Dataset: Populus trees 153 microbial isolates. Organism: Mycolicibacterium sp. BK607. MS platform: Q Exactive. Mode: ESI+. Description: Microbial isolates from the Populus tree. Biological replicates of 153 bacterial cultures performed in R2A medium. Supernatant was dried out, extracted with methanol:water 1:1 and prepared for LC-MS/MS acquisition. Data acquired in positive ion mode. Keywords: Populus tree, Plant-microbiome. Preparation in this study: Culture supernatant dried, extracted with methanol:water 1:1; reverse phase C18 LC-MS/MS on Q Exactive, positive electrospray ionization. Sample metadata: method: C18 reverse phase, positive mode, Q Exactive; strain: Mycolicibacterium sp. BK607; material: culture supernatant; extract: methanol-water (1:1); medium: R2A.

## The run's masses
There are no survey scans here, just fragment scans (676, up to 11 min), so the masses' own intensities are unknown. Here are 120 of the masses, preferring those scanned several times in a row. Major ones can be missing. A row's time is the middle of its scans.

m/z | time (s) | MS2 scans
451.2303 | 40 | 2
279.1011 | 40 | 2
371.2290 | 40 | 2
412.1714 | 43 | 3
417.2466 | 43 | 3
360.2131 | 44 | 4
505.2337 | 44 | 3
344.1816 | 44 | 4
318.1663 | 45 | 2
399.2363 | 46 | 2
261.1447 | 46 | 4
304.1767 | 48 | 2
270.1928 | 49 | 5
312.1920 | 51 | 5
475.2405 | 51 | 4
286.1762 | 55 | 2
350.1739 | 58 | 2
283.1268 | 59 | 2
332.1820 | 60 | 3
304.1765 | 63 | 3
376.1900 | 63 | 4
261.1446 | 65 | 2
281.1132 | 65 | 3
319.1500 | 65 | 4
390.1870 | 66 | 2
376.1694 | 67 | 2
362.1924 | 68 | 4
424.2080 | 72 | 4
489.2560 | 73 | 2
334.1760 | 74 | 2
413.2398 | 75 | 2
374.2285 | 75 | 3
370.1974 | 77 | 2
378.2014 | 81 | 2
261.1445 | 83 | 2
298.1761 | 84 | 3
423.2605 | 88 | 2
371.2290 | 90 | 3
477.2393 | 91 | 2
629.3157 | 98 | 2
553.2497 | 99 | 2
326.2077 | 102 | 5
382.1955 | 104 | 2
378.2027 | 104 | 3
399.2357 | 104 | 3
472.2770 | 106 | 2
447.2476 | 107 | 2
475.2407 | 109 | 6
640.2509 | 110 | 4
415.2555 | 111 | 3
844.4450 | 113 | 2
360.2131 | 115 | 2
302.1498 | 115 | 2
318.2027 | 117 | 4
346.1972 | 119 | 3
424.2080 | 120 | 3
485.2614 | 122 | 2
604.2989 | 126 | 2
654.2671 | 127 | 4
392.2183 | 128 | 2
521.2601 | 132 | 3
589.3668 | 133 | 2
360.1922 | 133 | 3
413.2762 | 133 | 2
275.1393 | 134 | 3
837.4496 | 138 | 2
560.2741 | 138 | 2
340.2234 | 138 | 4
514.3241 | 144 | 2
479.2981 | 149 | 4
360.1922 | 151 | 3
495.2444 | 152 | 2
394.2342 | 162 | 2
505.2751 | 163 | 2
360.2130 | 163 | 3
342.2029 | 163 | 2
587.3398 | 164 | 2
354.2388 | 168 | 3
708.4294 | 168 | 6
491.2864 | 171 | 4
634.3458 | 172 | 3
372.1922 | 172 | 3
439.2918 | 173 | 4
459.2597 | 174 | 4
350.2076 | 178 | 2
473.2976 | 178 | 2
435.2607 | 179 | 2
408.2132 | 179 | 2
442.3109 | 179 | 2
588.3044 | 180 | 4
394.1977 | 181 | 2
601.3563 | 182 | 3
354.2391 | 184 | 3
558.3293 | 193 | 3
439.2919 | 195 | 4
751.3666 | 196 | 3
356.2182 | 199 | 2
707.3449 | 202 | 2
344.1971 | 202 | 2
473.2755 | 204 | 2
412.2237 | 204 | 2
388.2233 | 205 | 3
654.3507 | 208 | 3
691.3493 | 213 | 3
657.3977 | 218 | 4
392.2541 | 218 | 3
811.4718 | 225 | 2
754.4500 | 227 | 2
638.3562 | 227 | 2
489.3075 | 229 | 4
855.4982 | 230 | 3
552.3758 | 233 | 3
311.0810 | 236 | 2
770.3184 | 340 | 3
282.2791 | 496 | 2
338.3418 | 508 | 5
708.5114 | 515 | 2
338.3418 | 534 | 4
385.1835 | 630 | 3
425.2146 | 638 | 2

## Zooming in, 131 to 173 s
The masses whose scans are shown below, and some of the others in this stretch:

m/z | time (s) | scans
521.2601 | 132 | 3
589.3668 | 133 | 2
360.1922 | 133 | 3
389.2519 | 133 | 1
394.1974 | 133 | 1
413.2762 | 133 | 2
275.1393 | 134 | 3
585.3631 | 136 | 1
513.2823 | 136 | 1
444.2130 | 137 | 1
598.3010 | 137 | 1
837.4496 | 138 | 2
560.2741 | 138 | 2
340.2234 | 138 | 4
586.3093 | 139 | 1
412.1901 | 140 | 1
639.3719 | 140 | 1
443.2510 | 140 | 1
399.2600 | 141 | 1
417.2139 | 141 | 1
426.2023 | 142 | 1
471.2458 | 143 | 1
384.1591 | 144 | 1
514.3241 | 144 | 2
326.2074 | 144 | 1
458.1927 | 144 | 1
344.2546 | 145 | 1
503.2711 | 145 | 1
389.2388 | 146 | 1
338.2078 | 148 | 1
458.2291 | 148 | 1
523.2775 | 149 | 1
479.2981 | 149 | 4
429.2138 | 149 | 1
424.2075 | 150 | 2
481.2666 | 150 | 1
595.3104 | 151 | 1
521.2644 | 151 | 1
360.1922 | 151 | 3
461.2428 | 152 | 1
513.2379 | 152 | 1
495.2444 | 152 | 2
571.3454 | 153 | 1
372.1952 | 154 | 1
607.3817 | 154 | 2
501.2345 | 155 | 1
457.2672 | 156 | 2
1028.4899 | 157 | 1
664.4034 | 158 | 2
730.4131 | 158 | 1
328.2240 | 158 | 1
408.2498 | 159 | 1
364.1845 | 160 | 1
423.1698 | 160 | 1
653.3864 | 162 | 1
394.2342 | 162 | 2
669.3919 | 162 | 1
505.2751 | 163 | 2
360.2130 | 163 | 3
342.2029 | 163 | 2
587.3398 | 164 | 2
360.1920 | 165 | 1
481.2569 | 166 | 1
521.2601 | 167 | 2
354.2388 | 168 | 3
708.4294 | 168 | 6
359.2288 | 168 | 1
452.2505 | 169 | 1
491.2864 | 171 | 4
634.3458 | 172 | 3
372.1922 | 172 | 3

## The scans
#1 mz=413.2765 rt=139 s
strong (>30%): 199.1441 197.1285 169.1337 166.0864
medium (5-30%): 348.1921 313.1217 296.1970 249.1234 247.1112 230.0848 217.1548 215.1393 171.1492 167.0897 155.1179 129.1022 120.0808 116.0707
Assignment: Likely formula C20H36N4O5 ([M+H]+, ion C20H37N4O5+). This scan alone may not settle the call.
Peak assignments:
  116.0707 C5H10NO2+
  155.1179 C8H15N2O+
  166.0864 C9H12NO2+
  169.1337 C9H17N2O+
  171.1492 C9H19N2O+
  197.1285 C10H17N2O2+
  199.1441 C10H19N2O2+
  215.1393 C10H19N2O3+
  217.1548 C10H21N2O3+
  296.1970 C15H26N3O3+

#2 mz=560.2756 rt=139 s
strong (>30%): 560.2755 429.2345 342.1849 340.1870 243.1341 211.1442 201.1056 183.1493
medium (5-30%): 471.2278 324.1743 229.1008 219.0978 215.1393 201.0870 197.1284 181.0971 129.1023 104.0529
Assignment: Likely formula C24H41N5O8S ([M+H]+, ion C24H42N5O8S+).
Peak assignments:
  104.0529 C4H10NS+
  181.0971 C9H13N2O2+
  183.1493 C10H19N2O+
  197.1284 C10H17N2O2+
  201.0870 C8H13N2O4+
  201.1056 C9H17N2OS+
  211.1442 C11H19N2O2+
  215.1393 C10H19N2O3+
  219.0978 C8H15N2O5+
  243.1341 C11H19N2O4+
  324.1743 C16H26N3O2S+
  340.1870 C16H26N3O5+
  342.1849 C16H28N3O3S+
  429.2345 C19H33N4O7+
  471.2278 C21H35N4O6S+ (C3H7NO2 lost)
  560.2755 C24H42N5O8S+ (precursor)

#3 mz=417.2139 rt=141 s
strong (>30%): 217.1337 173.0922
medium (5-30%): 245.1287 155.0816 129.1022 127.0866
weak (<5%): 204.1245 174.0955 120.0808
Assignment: [M+H]+ of C21H28N4O5; a weak lead is O=C(O)CNC(=O)C1CCCN1C(=O)C(Cc1ccccc1)NC(=O)C1CCCN1 or something close to it.
Peak assignments:
  127.0866 C6H11N2O+
  155.0816 C7H11N2O2+
  173.0922 C7H13N2O3+
  217.1337 C13H17N2O+
  245.1287 C14H17N2O2+

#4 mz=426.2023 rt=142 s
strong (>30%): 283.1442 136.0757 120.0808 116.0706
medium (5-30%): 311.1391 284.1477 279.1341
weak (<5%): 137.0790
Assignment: Likely Phe-Tyr-Pro, NC(Cc1ccccc1)C(=O)NC(Cc1ccc(O)cc1)C(=O)N1CCCC1C(=O)O or a close isomer (C23H27N3O5, [M+H]+). Class: Carboxylic acids and derivatives.
Peak assignments:
  116.0706 C5H10NO2+
  136.0757 C8H10NO+
  279.1341 C14H19N2O4+
  283.1442 C17H19N2O2+
  311.1391 C18H19N2O3+

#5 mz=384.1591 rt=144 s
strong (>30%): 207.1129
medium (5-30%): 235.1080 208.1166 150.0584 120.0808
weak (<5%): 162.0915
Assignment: Likely Ser-Phe-Met, CSCCC(NC(=O)C(Cc1ccccc1)NC(=O)C(N)CO)C(=O)O or a close isomer (C17H25N3O5S, [M+H]+). Class: Polypeptides.
Peak assignments:
  150.0584 C5H12NO2S+
  162.0915 C10H12NO+
  207.1129 C11H15N2O2+
  235.1080 C12H15N2O3+

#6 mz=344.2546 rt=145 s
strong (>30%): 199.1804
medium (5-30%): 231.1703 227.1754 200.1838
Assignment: Likely formula C17H33N3O4 ([M+H]+, ion C17H34N3O4+).
Peak assignments:
  199.1804 C11H23N2O+
  227.1754 C12H23N2O2+
  231.1703 C11H23N2O3+
Structure candidates for C17H33N3O4 [M+H]+, most likely first:
  Leu-Leu-Val, CC(C)CC(N)C(=O)NC(CC(C)C)C(=O)NC(C(=O)O)C(C)C: 0.05
  Ile-Ile-Val, CCC(C)C(N)C(=O)NC(C(=O)NC(C(=O)O)C(C)C)C(C)CC: 0.05
  Ile-Leu-Val, CCC(C)C(N)C(=O)NC(CC(C)C)C(=O)NC(C(=O)O)C(C)C: 0.04
  Leu-Ile-Val, CCC(C)C(NC(=O)C(N)CC(C)C)C(=O)NC(C(=O)O)C(C)C: 0.03
  not listed: 0.83

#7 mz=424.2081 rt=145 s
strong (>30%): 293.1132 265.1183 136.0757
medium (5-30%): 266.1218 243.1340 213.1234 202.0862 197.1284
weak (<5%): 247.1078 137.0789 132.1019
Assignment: [M+H]+ of C20H29N3O7; a weak lead is Tyr-Leu-Glu, CC(C)CC(NC(=O)C(N)Cc1ccc(O)cc1)C(=O)NC(CCC(=O)O)C(=O)O or something close to it.
Peak assignments:
  132.1019 C6H14NO2+
  136.0757 C8H10NO+
  197.1284 C10H17N2O2+
  202.0862 C12H12NO2+
  213.1234 C10H17N2O3+
  243.1340 C11H19N2O4+
  247.1078 C13H15N2O3+
  265.1183 C13H17N2O4+
  293.1132 C14H17N2O5+

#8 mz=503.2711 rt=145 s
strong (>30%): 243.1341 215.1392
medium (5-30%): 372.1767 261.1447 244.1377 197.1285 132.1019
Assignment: [M+H]+ of C22H38N4O9; a weak lead is CC(C)CC(N)C(=O)NC(CCC(=O)O)C(=O)NC(CCC(=O)O)C(=O)NC(CC(C)C)C(=O)O or something close to it. Class: Polypeptides.
Peak assignments:
  132.1019 C6H14NO2+
  197.1285 C10H17N2O2+
  215.1392 C10H19N2O3+
  243.1341 C11H19N2O4+
  261.1447 C11H21N2O5+
  372.1767 C16H26N3O7+
Structure candidates for C22H38N4O9 [M+H]+, most likely first:
  CC(C)CC(N)C(=O)NC(CCC(=O)O)C(=O)NC(CCC(=O)O)C(=O)NC(CC(C)C)C(=O)O: 0.16
  not listed: 0.84

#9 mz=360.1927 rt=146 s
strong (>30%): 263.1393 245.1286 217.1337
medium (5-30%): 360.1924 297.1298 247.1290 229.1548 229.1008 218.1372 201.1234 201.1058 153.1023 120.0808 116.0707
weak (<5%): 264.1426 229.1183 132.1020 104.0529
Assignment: Likely calcium adduct ion: CaC15H32N2O5+.

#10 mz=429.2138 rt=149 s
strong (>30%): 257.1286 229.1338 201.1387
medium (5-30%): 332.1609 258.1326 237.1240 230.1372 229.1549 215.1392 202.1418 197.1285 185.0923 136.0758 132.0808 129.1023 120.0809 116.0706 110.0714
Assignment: Likely formula C22H28N4O5 ([M+H]+, ion C22H29N4O5+). Class: Carboxylic acids and derivatives.
Peak assignments:
  110.0714 C5H8N3+
  116.0706 C5H10NO2+
  132.0808 C9H10N+
  136.0758 C8H10NO+
  185.0923 C8H13N2O3+
  197.1285 C10H17N2O2+
  201.1387 C13H17N2+
  215.1392 C10H19N2O3+
  229.1338 C14H17N2O+
  229.1549 C11H21N2O3+
  237.1240 C12H17N2O3+
  257.1286 C15H17N2O2+
  332.1609 C17H22N3O4+ (C5H7NO lost)

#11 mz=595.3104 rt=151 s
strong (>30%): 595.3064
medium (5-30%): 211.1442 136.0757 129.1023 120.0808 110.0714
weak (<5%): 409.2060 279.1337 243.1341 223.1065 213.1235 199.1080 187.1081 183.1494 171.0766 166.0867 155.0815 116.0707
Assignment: By mass alone: 171.0766 C7H11N2O3+, 166.0867 C9H12NO2+, 155.0815 C7H11N2O2+, 136.0757 C8H10NO+, 116.0707 C5H10NO2+, 110.0714 C5H8N3+.

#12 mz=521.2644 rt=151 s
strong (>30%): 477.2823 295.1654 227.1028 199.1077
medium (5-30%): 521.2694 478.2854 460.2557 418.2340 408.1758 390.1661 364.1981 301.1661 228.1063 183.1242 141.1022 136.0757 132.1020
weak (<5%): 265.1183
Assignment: By mass alone: 141.1022 C7H13N2O+, 136.0757 C8H10NO+, 132.1020 C6H14NO2+.

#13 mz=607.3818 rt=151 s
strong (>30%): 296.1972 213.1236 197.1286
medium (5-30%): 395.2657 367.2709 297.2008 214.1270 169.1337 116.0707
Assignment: [M+H]+ of C30H50N6O7; a weak lead is CC(C)C(NC(=O)C1CCCN1)C(=O)NC(C(=O)NC(C(=O)N1CCCC1C(=O)N1CCCC1C(=O)O)C(C)C)C(C)C or something close to it. Class: Polypeptides.
Peak assignments:
  116.0707 C5H10NO2+
  169.1337 C9H17N2O+
  197.1286 C10H17N2O2+
  213.1236 C10H17N2O3+
  296.1972 C15H26N3O3+
  367.2709 C19H35N4O3+
  395.2657 C20H35N4O4+

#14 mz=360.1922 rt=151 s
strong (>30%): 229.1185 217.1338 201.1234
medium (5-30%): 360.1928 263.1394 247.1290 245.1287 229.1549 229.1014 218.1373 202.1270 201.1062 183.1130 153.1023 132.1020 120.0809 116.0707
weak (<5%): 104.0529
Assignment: Likely calcium adduct ion: CaC15H32N2O5+.

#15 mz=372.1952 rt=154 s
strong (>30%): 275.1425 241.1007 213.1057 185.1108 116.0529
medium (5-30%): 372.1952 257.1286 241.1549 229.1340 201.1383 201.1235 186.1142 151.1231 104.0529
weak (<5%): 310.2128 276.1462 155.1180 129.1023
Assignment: Likely formula C17H29N3O4S ([M+H]+, ion C17H30N3O4S+). This scan alone may not settle the call.
Peak assignments:
  104.0529 C4H10NS+
  116.0529 C5H10NS+
  151.1231 C9H15N2+
  155.1180 C8H15N2O+
  185.1108 C9H17N2S+
  201.1235 C9H17N2O3+
  201.1383 C13H17N2+
  213.1057 C10H17N2OS+
  229.1340 C14H17N2O+
  241.1007 C11H17N2O2S+
  241.1549 C12H21N2O3+
  257.1286 C15H17N2O2+
  275.1425 C12H23N2O3S+ (C5H7NO lost)
  310.2128 C16H28N3O3+ (CH2OS lost)
  372.1952 C17H30N3O4S+ (precursor)

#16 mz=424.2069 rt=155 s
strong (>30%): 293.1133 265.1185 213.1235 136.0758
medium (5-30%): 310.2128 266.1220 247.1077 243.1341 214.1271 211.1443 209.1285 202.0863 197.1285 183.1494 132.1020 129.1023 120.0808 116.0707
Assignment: [M+H]+ of C20H29N3O7; a weak lead is Tyr-Leu-Glu, CC(C)CC(NC(=O)C(N)Cc1ccc(O)cc1)C(=O)NC(CCC(=O)O)C(=O)O or something close to it.
Peak assignments:
  116.0707 C5H10NO2+
  132.1020 C6H14NO2+
  136.0758 C8H10NO+
  183.1494 C10H19N2O+
  197.1285 C10H17N2O2+
  202.0863 C12H12NO2+
  209.1285 C11H17N2O2+
  211.1443 C11H19N2O2+
  213.1235 C10H17N2O3+
  243.1341 C11H19N2O4+
  247.1077 C13H15N2O3+
  265.1185 C13H17N2O4+
  293.1133 C14H17N2O5+
  310.2128 C16H28N3O3+

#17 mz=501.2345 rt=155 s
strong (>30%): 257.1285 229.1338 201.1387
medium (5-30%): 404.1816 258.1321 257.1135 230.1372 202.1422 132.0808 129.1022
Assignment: Tentative composition C23H34N4NaO7+. Another ion of the same compound would help confirm this.
Peak assignments:
  132.0808 C9H10N+
  201.1387 C13H17N2+
  229.1338 C14H17N2O+
  257.1135 C11H17N2O5+
  257.1285 C15H17N2O2+
  404.1816 C20H26N3O6+ (C3H8NNaO lost)

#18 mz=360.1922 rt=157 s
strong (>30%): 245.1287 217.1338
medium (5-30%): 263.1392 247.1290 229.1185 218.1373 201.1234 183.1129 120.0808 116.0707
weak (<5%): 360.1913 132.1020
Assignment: Likely Phe-Pro-Pro, NC(Cc1ccccc1)C(=O)N1CCCC1C(=O)N1CCCC1C(=O)O or a close isomer (C19H25N3O4, [M+H]+). Class: Polypeptides.
Peak assignments:
  116.0707 C5H10NO2+
  132.1020 C6H14NO2+
  183.1129 C9H15N2O2+
  201.1234 C9H17N2O3+
  217.1338 C13H17N2O+
  229.1185 C10H17N2O4+
  245.1287 C14H17N2O2+
  263.1392 C14H19N2O3+ (C5H7NO lost)
  360.1913 C19H26N3O4+ (precursor)

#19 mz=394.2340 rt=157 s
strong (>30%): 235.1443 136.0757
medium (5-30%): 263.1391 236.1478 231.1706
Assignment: Likely formula C20H31N3O5 ([M+H]+, ion C20H32N3O5+).
Peak assignments:
  136.0757 C8H10NO+
  231.1706 C11H23N2O3+
  235.1443 C13H19N2O2+
  263.1391 C14H19N2O3+
Structure candidates for C20H31N3O5 [M+H]+, most likely first:
  Tyr-Val-Leu, CC(C)CC(NC(=O)C(NC(=O)C(N)Cc1ccc(O)cc1)C(C)C)C(=O)O: 0.11
  Tyr-Val-Ile, CCC(C)C(NC(=O)C(NC(=O)C(N)Cc1ccc(O)cc1)C(C)C)C(=O)O: 0.07
  not listed: 0.82

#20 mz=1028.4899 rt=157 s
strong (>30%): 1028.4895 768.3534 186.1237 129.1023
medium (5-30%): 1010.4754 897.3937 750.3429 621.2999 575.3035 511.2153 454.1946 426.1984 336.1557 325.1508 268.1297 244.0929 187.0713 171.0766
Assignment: By mass alone: 171.0766 C7H11N2O3+.

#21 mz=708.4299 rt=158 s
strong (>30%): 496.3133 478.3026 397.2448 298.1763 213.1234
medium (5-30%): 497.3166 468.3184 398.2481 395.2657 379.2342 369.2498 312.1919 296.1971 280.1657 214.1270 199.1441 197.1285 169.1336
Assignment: Likely CC(C)C(NC(=O)C(NC(=O)C1CCCN1C(=O)C(N)C(C)O)C(C)C)C(=O)NC(C(=O)N1CCCC1C(=O)N1CCCC1C(=O)O)C(C)C or a close isomer (C34H57N7O9, [M+H]+). Class: Polypeptides.
Peak assignments:
  169.1336 C9H17N2O+
  197.1285 C10H17N2O2+
  199.1441 C10H19N2O2+
  213.1234 C10H17N2O3+
  280.1657 C14H22N3O3+
  296.1971 C15H26N3O3+
  298.1763 C14H24N3O4+
  312.1919 C15H26N3O4+
  496.3133 C24H42N5O6+

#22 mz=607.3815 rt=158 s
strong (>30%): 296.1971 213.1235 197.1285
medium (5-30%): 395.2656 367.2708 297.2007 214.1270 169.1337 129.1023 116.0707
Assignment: [M+H]+ of C30H50N6O7; a weak lead is CC(C)C(NC(=O)C1CCCN1)C(=O)NC(C(=O)NC(C(=O)N1CCCC1C(=O)N1CCCC1C(=O)O)C(C)C)C(C)C or something close to it. Class: Polypeptides.
Peak assignments:
  116.0707 C5H10NO2+
  169.1337 C9H17N2O+
  197.1285 C10H17N2O2+
  213.1235 C10H17N2O3+
  296.1971 C15H26N3O3+
  395.2656 C20H35N4O4+

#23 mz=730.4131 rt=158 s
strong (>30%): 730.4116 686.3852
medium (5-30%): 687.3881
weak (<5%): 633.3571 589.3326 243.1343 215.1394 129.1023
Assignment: Likely CC(C)C(NC(=O)C(NC(=O)C1CCCN1C(=O)C(N)C(C)O)C(C)C)C(=O)NC(C(=O)N1CCCC1C(=O)N1CCCC1C(=O)O)C(C)C or a close isomer (C34H57N7O9, [M+Na]+). Class: Polypeptides. Another ion of the same compound would help confirm this.
Peak assignments:
  215.1394 C10H19N2O3+
  243.1343 C11H19N2O4+
  633.3571 C29H50N6NaO8+ (C5H7NO lost)
  730.4116 C34H57N7NaO9+ (precursor)

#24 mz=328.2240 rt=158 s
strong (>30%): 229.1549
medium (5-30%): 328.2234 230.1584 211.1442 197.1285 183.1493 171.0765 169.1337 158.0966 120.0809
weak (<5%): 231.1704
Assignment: Likely formula C16H29N3O4 ([M+H]+, ion C16H30N3O4+). Class: Carboxylic acids and derivatives.
Peak assignments:
  158.0966 C11H12N+
  169.1337 C9H17N2O+
  171.0765 C7H11N2O3+
  183.1493 C10H19N2O+
  197.1285 C10H17N2O2+
  211.1442 C11H19N2O2+
  229.1549 C11H21N2O3+ (C5H9NO lost)
  231.1704 C11H23N2O3+ (C5H7NO lost)
  328.2234 C16H30N3O4+ (precursor)
Structure candidates for C16H29N3O4 [M+H]+, most likely first:
  Diprotin B, CC(C)CC(NC(=O)C1CCCN1C(=O)C(N)C(C)C)C(=O)O: 0.19
  CCC(C)C(NC(=O)C1CCCN1C(=O)C(N)C(C)C)C(=O)O: 0.09
  not listed: 0.72

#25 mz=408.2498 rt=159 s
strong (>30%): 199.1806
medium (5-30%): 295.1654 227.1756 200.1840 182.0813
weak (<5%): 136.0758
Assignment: [M+H]+ of C21H33N3O5; a weak lead is Ile-Leu-Tyr, CCC(C)C(N)C(=O)NC(CC(C)C)C(=O)NC(Cc1ccc(O)cc1)C(=O)O or something close to it. Class: Polypeptides.
Peak assignments:
  136.0758 C8H10NO+
  182.0813 C9H12NO3+
  199.1806 C11H23N2O+
  227.1756 C12H23N2O2+
  295.1654 C15H23N2O4+

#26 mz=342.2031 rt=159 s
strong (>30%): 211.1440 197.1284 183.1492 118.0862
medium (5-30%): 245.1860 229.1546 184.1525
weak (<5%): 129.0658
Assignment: Tentative composition C16H28N3O5+. Another ion of the same compound would help confirm this.
Peak assignments:
  118.0862 C5H12NO2+
  129.0658 C5H9N2O2+
  183.1492 C10H19N2O+
  197.1284 C10H17N2O2+
  211.1440 C11H19N2O2+
  229.1546 C11H21N2O3+
  245.1860 C12H25N2O3+ (C4H3NO2 lost)

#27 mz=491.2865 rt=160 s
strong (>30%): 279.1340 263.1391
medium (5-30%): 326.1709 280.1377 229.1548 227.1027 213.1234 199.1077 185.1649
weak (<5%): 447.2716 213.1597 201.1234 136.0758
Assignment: Tentative composition C25H39N4O6+. This scan alone may not settle the call.
Peak assignments:
  136.0758 C8H10NO+
  185.1649 C10H21N2O+
  199.1077 C9H15N2O3+
  201.1234 C9H17N2O3+
  213.1234 C10H17N2O3+
  213.1597 C11H21N2O2+
  227.1027 C10H15N2O4+
  229.1548 C11H21N2O3+
  263.1391 C14H19N2O3+
  279.1340 C14H19N2O4+
  326.1709 C15H24N3O5+

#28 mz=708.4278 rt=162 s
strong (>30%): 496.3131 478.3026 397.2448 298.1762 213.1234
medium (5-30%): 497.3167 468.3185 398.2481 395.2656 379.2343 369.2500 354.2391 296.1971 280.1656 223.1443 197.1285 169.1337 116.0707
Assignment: Likely CC(C)C(NC(=O)C(NC(=O)C1CCCN1C(=O)C(N)C(C)O)C(C)C)C(=O)NC(C(=O)N1CCCC1C(=O)N1CCCC1C(=O)O)C(C)C or a close isomer (C34H57N7O9, [M+H]+). Class: Polypeptides.
Peak assignments:
  116.0707 C5H10NO2+
  169.1337 C9H17N2O+
  197.1285 C10H17N2O2+
  213.1234 C10H17N2O3+
  223.1443 C12H19N2O2+
  280.1656 C14H22N3O3+
  296.1971 C15H26N3O3+
  298.1762 C14H24N3O4+
  496.3131 C24H42N5O6+

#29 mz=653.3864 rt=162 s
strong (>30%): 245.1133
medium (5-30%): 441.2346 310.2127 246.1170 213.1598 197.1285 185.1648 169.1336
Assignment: [M+H]+ of C31H52N6O9; a weak lead is CC(C)CC(NC(=O)C(N)C(C)C)C(=O)N1CCCC1C(=O)NC(C(=O)N1CCCC1C(=O)NC(CCC(=O)O)C(=O)O)C(C)C or something close to it.
Peak assignments:
  169.1336 C9H17N2O+
  185.1648 C10H21N2O+
  197.1285 C10H17N2O2+
  213.1598 C11H21N2O2+
  245.1133 C10H17N2O5+
  310.2127 C16H28N3O3+
  441.2346 C20H33N4O7+

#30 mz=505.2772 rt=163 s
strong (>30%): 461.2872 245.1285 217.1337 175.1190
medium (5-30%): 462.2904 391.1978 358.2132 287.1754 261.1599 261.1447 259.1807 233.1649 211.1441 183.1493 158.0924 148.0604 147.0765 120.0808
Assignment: Tentative composition C24H37N6O6+.
Peak assignments:
  147.0765 C5H11N2O3+
  148.0604 C5H10NO4+
  158.0924 C6H12N3O2+
  175.1190 C6H15N4O2+
  183.1493 C10H19N2O+
  211.1441 C11H19N2O2+
  217.1337 C13H17N2O+
  233.1649 C14H21N2O+
  245.1285 C14H17N2O2+
  259.1807 C16H23N2O+
  261.1447 C11H21N2O5+
  261.1599 C15H21N2O2+
  287.1754 C17H23N2O2+
  358.2132 C20H28N3O3+
  391.1978 C19H27N4O5+
  461.2872 C23H37N6O4+ (CO2 lost)

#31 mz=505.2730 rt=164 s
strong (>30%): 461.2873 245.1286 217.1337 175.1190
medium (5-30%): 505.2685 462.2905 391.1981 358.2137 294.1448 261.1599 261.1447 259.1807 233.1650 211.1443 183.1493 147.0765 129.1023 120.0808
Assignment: By mass alone: 147.0765 C5H11N2O3+.

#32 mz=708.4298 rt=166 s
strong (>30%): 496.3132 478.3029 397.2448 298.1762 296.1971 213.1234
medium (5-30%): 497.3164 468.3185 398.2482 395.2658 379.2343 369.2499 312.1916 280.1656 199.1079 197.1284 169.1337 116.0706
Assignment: Likely CC(C)C(NC(=O)C(NC(=O)C1CCCN1C(=O)C(N)C(C)O)C(C)C)C(=O)NC(C(=O)N1CCCC1C(=O)N1CCCC1C(=O)O)C(C)C or a close isomer (C34H57N7O9, [M+H]+). Class: Polypeptides.
Peak assignments:
  116.0706 C5H10NO2+
  169.1337 C9H17N2O+
  197.1284 C10H17N2O2+
  199.1079 C9H15N2O3+
  213.1234 C10H17N2O3+
  280.1656 C14H22N3O3+
  296.1971 C15H26N3O3+
  298.1762 C14H24N3O4+
  312.1916 C15H26N3O4+
  496.3132 C24H42N5O6+

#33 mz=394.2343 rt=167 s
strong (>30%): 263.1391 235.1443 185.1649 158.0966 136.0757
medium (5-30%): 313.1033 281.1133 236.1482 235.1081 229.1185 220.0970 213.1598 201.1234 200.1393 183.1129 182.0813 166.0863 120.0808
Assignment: [M+H]+ of C20H31N3O5; a weak lead is Leu-Tyr-Val, CC(C)CC(N)C(=O)NC(Cc1ccc(O)cc1)C(=O)NC(C(=O)O)C(C)C or something close to it.
Peak assignments:
  136.0757 C8H10NO+
  158.0966 C11H12N+
  166.0863 C9H12NO2+
  182.0813 C9H12NO3+
  183.1129 C9H15N2O2+
  185.1649 C10H21N2O+
  200.1393 C9H18N3O2+
  201.1234 C9H17N2O3+
  213.1598 C11H21N2O2+
  220.0970 C12H14NO3+
  229.1185 C10H17N2O4+
  235.1081 C12H15N2O3+
  235.1443 C13H19N2O2+
  263.1391 C14H19N2O3+
  281.1133 C13H17N2O5+

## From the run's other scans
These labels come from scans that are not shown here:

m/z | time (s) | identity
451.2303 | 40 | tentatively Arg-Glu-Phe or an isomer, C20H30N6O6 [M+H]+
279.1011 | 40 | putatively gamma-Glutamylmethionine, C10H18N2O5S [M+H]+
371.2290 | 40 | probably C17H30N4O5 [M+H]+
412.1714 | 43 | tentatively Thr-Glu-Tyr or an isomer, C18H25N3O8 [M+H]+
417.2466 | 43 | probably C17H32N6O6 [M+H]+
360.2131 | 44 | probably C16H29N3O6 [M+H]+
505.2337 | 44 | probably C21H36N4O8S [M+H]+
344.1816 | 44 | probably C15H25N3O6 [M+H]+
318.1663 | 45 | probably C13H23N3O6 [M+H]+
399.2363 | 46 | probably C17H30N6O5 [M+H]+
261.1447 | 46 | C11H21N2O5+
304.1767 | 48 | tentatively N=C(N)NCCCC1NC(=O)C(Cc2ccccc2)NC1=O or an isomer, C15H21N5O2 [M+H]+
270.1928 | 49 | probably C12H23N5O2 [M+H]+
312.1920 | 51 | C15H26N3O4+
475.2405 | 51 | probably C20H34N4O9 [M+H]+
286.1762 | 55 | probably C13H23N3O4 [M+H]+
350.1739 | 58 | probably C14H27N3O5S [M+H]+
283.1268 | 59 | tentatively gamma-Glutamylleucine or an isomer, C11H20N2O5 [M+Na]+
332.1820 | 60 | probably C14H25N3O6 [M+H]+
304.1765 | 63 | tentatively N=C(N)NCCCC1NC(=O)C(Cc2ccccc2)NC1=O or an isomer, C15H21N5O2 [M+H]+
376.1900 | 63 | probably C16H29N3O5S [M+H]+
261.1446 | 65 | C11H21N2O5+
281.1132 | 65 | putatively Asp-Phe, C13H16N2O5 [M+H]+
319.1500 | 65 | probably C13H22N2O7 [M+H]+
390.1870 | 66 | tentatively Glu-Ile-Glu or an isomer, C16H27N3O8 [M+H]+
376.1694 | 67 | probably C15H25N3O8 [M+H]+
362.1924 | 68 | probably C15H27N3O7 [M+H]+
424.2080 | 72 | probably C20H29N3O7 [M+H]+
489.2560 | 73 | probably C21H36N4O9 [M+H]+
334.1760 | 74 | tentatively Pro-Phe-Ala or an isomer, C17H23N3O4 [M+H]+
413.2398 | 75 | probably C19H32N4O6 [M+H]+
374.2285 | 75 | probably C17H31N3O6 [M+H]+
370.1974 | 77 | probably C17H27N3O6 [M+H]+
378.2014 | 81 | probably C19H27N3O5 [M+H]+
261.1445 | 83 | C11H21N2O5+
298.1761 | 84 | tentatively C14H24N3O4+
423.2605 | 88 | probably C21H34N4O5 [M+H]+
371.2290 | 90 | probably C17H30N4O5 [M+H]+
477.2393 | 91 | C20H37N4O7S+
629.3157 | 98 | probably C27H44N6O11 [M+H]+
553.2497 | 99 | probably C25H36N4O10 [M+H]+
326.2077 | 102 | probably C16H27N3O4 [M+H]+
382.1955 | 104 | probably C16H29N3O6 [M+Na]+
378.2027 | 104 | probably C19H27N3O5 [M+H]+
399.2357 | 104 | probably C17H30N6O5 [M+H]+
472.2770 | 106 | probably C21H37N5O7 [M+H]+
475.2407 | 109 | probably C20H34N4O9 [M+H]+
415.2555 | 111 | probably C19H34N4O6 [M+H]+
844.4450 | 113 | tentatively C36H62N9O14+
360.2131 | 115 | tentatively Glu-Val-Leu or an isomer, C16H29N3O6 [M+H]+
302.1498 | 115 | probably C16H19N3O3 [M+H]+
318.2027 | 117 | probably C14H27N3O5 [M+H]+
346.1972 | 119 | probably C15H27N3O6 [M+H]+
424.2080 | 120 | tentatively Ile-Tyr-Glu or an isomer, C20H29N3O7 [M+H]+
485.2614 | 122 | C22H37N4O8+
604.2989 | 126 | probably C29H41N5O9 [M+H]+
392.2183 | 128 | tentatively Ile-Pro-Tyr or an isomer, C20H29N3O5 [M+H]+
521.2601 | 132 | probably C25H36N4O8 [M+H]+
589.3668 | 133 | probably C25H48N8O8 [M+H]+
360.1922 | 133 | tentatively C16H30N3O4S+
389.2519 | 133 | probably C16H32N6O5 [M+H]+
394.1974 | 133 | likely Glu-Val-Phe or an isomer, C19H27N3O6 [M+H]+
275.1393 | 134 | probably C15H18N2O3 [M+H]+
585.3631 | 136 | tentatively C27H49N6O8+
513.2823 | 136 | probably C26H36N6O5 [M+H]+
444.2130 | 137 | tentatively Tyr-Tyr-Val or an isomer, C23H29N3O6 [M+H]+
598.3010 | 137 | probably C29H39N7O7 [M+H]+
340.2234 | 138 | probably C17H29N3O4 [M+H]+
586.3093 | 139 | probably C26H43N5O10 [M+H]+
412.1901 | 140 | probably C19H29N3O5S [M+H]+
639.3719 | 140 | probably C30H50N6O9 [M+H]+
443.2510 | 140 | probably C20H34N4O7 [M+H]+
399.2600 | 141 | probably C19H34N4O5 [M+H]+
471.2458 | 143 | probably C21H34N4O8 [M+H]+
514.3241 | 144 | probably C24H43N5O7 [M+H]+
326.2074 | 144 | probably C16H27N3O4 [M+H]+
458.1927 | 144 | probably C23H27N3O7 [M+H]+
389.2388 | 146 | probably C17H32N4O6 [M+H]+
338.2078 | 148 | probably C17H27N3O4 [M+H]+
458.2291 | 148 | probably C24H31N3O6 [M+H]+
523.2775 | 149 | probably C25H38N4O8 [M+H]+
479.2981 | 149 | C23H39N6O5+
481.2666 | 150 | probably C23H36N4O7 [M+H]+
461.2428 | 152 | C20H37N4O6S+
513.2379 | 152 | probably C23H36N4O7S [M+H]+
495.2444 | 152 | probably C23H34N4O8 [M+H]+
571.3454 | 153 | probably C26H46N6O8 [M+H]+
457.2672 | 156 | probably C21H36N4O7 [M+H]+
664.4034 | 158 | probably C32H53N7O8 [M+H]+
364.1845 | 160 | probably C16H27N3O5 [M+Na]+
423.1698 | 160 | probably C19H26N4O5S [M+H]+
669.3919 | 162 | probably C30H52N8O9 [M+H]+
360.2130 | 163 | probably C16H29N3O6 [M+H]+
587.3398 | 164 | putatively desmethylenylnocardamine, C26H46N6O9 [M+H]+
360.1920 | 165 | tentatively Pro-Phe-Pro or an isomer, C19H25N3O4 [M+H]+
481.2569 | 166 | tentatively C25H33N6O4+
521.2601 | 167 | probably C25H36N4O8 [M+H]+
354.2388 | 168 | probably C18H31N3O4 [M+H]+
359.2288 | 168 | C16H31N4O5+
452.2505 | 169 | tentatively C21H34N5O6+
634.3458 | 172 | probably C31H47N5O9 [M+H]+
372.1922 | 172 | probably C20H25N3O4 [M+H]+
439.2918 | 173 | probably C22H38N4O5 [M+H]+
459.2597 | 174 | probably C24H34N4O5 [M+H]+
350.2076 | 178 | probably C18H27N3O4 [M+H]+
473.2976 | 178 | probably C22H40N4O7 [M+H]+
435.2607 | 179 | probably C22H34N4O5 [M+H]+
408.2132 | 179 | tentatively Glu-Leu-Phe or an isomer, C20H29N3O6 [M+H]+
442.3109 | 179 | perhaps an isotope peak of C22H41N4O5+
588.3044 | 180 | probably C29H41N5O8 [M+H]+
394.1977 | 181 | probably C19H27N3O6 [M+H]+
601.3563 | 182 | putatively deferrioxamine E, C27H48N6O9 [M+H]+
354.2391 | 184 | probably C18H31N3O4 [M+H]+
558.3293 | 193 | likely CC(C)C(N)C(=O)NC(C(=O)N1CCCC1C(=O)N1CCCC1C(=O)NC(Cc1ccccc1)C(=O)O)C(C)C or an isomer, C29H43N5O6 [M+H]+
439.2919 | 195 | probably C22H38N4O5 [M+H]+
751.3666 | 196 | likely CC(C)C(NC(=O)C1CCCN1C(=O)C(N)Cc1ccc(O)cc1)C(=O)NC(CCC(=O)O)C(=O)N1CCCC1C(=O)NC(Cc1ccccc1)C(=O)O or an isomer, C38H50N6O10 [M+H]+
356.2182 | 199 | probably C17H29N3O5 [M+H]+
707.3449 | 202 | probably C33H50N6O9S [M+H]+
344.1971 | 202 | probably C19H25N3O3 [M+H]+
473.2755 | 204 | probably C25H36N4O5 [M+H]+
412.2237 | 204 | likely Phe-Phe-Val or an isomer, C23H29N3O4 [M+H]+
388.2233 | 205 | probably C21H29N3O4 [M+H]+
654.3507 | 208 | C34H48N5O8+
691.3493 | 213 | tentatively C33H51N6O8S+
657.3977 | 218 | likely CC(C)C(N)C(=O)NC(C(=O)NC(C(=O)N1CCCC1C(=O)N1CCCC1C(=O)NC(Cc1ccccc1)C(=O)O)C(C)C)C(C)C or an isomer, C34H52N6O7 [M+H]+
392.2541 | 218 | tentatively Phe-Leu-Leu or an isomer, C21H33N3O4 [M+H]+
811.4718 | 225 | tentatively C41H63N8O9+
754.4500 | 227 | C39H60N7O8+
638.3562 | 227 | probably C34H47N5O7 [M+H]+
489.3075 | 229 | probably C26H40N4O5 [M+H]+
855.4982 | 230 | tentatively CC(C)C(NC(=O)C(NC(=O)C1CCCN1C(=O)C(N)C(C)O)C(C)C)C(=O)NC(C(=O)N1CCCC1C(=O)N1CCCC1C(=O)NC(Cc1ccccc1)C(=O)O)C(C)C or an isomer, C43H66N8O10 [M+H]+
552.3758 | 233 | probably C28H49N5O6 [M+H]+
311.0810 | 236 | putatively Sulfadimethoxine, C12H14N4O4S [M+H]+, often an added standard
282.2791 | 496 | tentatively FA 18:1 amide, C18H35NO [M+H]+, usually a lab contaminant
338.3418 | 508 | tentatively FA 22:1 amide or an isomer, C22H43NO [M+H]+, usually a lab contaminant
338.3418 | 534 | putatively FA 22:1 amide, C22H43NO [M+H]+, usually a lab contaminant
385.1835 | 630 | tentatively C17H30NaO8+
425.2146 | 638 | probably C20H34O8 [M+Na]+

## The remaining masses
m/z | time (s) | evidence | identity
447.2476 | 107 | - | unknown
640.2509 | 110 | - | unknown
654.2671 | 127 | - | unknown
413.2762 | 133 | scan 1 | probably C20H36N4O5 [M+H]+
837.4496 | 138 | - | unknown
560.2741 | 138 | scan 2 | probably C24H41N5O8S [M+H]+
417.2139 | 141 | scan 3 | tentatively O=C(O)CNC(=O)C1CCCN1C(=O)C(Cc1ccccc1)NC(=O)C1CCCN1 or an isomer, C21H28N4O5 [M+H]+
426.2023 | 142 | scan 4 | likely Phe-Tyr-Pro or an isomer, C23H27N3O5 [M+H]+
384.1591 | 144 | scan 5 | likely Ser-Phe-Met or an isomer, C17H25N3O5S [M+H]+
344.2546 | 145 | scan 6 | probably C17H33N3O4 [M+H]+
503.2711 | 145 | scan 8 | tentatively CC(C)CC(N)C(=O)NC(CCC(=O)O)C(=O)NC(CCC(=O)O)C(=O)NC(CC(C)C)C(=O)O or an isomer, C22H38N4O9 [M+H]+
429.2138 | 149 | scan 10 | probably C22H28N4O5 [M+H]+
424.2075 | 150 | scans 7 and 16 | tentatively Tyr-Leu-Glu or an isomer, C20H29N3O7 [M+H]+
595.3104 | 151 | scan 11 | unknown
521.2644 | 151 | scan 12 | unknown
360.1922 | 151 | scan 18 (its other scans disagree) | likely Phe-Pro-Pro or an isomer, C19H25N3O4 [M+H]+
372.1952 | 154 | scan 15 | probably C17H29N3O4S [M+H]+
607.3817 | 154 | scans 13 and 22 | tentatively CC(C)C(NC(=O)C1CCCN1)C(=O)NC(C(=O)NC(C(=O)N1CCCC1C(=O)N1CCCC1C(=O)O)C(C)C)C(C)C or an isomer, C30H50N6O7 [M+H]+
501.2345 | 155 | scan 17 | tentatively C23H34N4NaO7+
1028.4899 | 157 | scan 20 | unknown
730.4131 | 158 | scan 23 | likely CC(C)C(NC(=O)C(NC(=O)C1CCCN1C(=O)C(N)C(C)O)C(C)C)C(=O)NC(C(=O)N1CCCC1C(=O)N1CCCC1C(=O)O)C(C)C or an isomer, C34H57N7O9 [M+Na]+
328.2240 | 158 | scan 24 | probably C16H29N3O4 [M+H]+
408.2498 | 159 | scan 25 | tentatively Ile-Leu-Tyr or an isomer, C21H33N3O5 [M+H]+
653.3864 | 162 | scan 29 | tentatively CC(C)CC(NC(=O)C(N)C(C)C)C(=O)N1CCCC1C(=O)NC(C(=O)N1CCCC1C(=O)NC(CCC(=O)O)C(=O)O)C(C)C or an isomer, C31H52N6O9 [M+H]+
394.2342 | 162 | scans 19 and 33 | tentatively Leu-Tyr-Val or an isomer, C20H31N3O5 [M+H]+
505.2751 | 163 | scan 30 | tentatively C24H37N6O6+
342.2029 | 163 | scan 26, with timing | probably [M+H]+ of the molecule that gives 364.1845 (C16H27N3O5)
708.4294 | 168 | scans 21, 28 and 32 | likely CC(C)C(NC(=O)C(NC(=O)C1CCCN1C(=O)C(N)C(C)O)C(C)C)C(=O)NC(C(=O)N1CCCC1C(=O)N1CCCC1C(=O)O)C(C)C or an isomer, C34H57N7O9 [M+H]+
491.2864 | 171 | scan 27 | tentatively C25H39N4O6+
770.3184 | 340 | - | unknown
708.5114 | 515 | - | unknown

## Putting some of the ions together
- At 160 s, 2 masses probably come from one molecule, C16H27N3O5: 364.1845 [M+Na]+ and 342.2029 [M+H]+.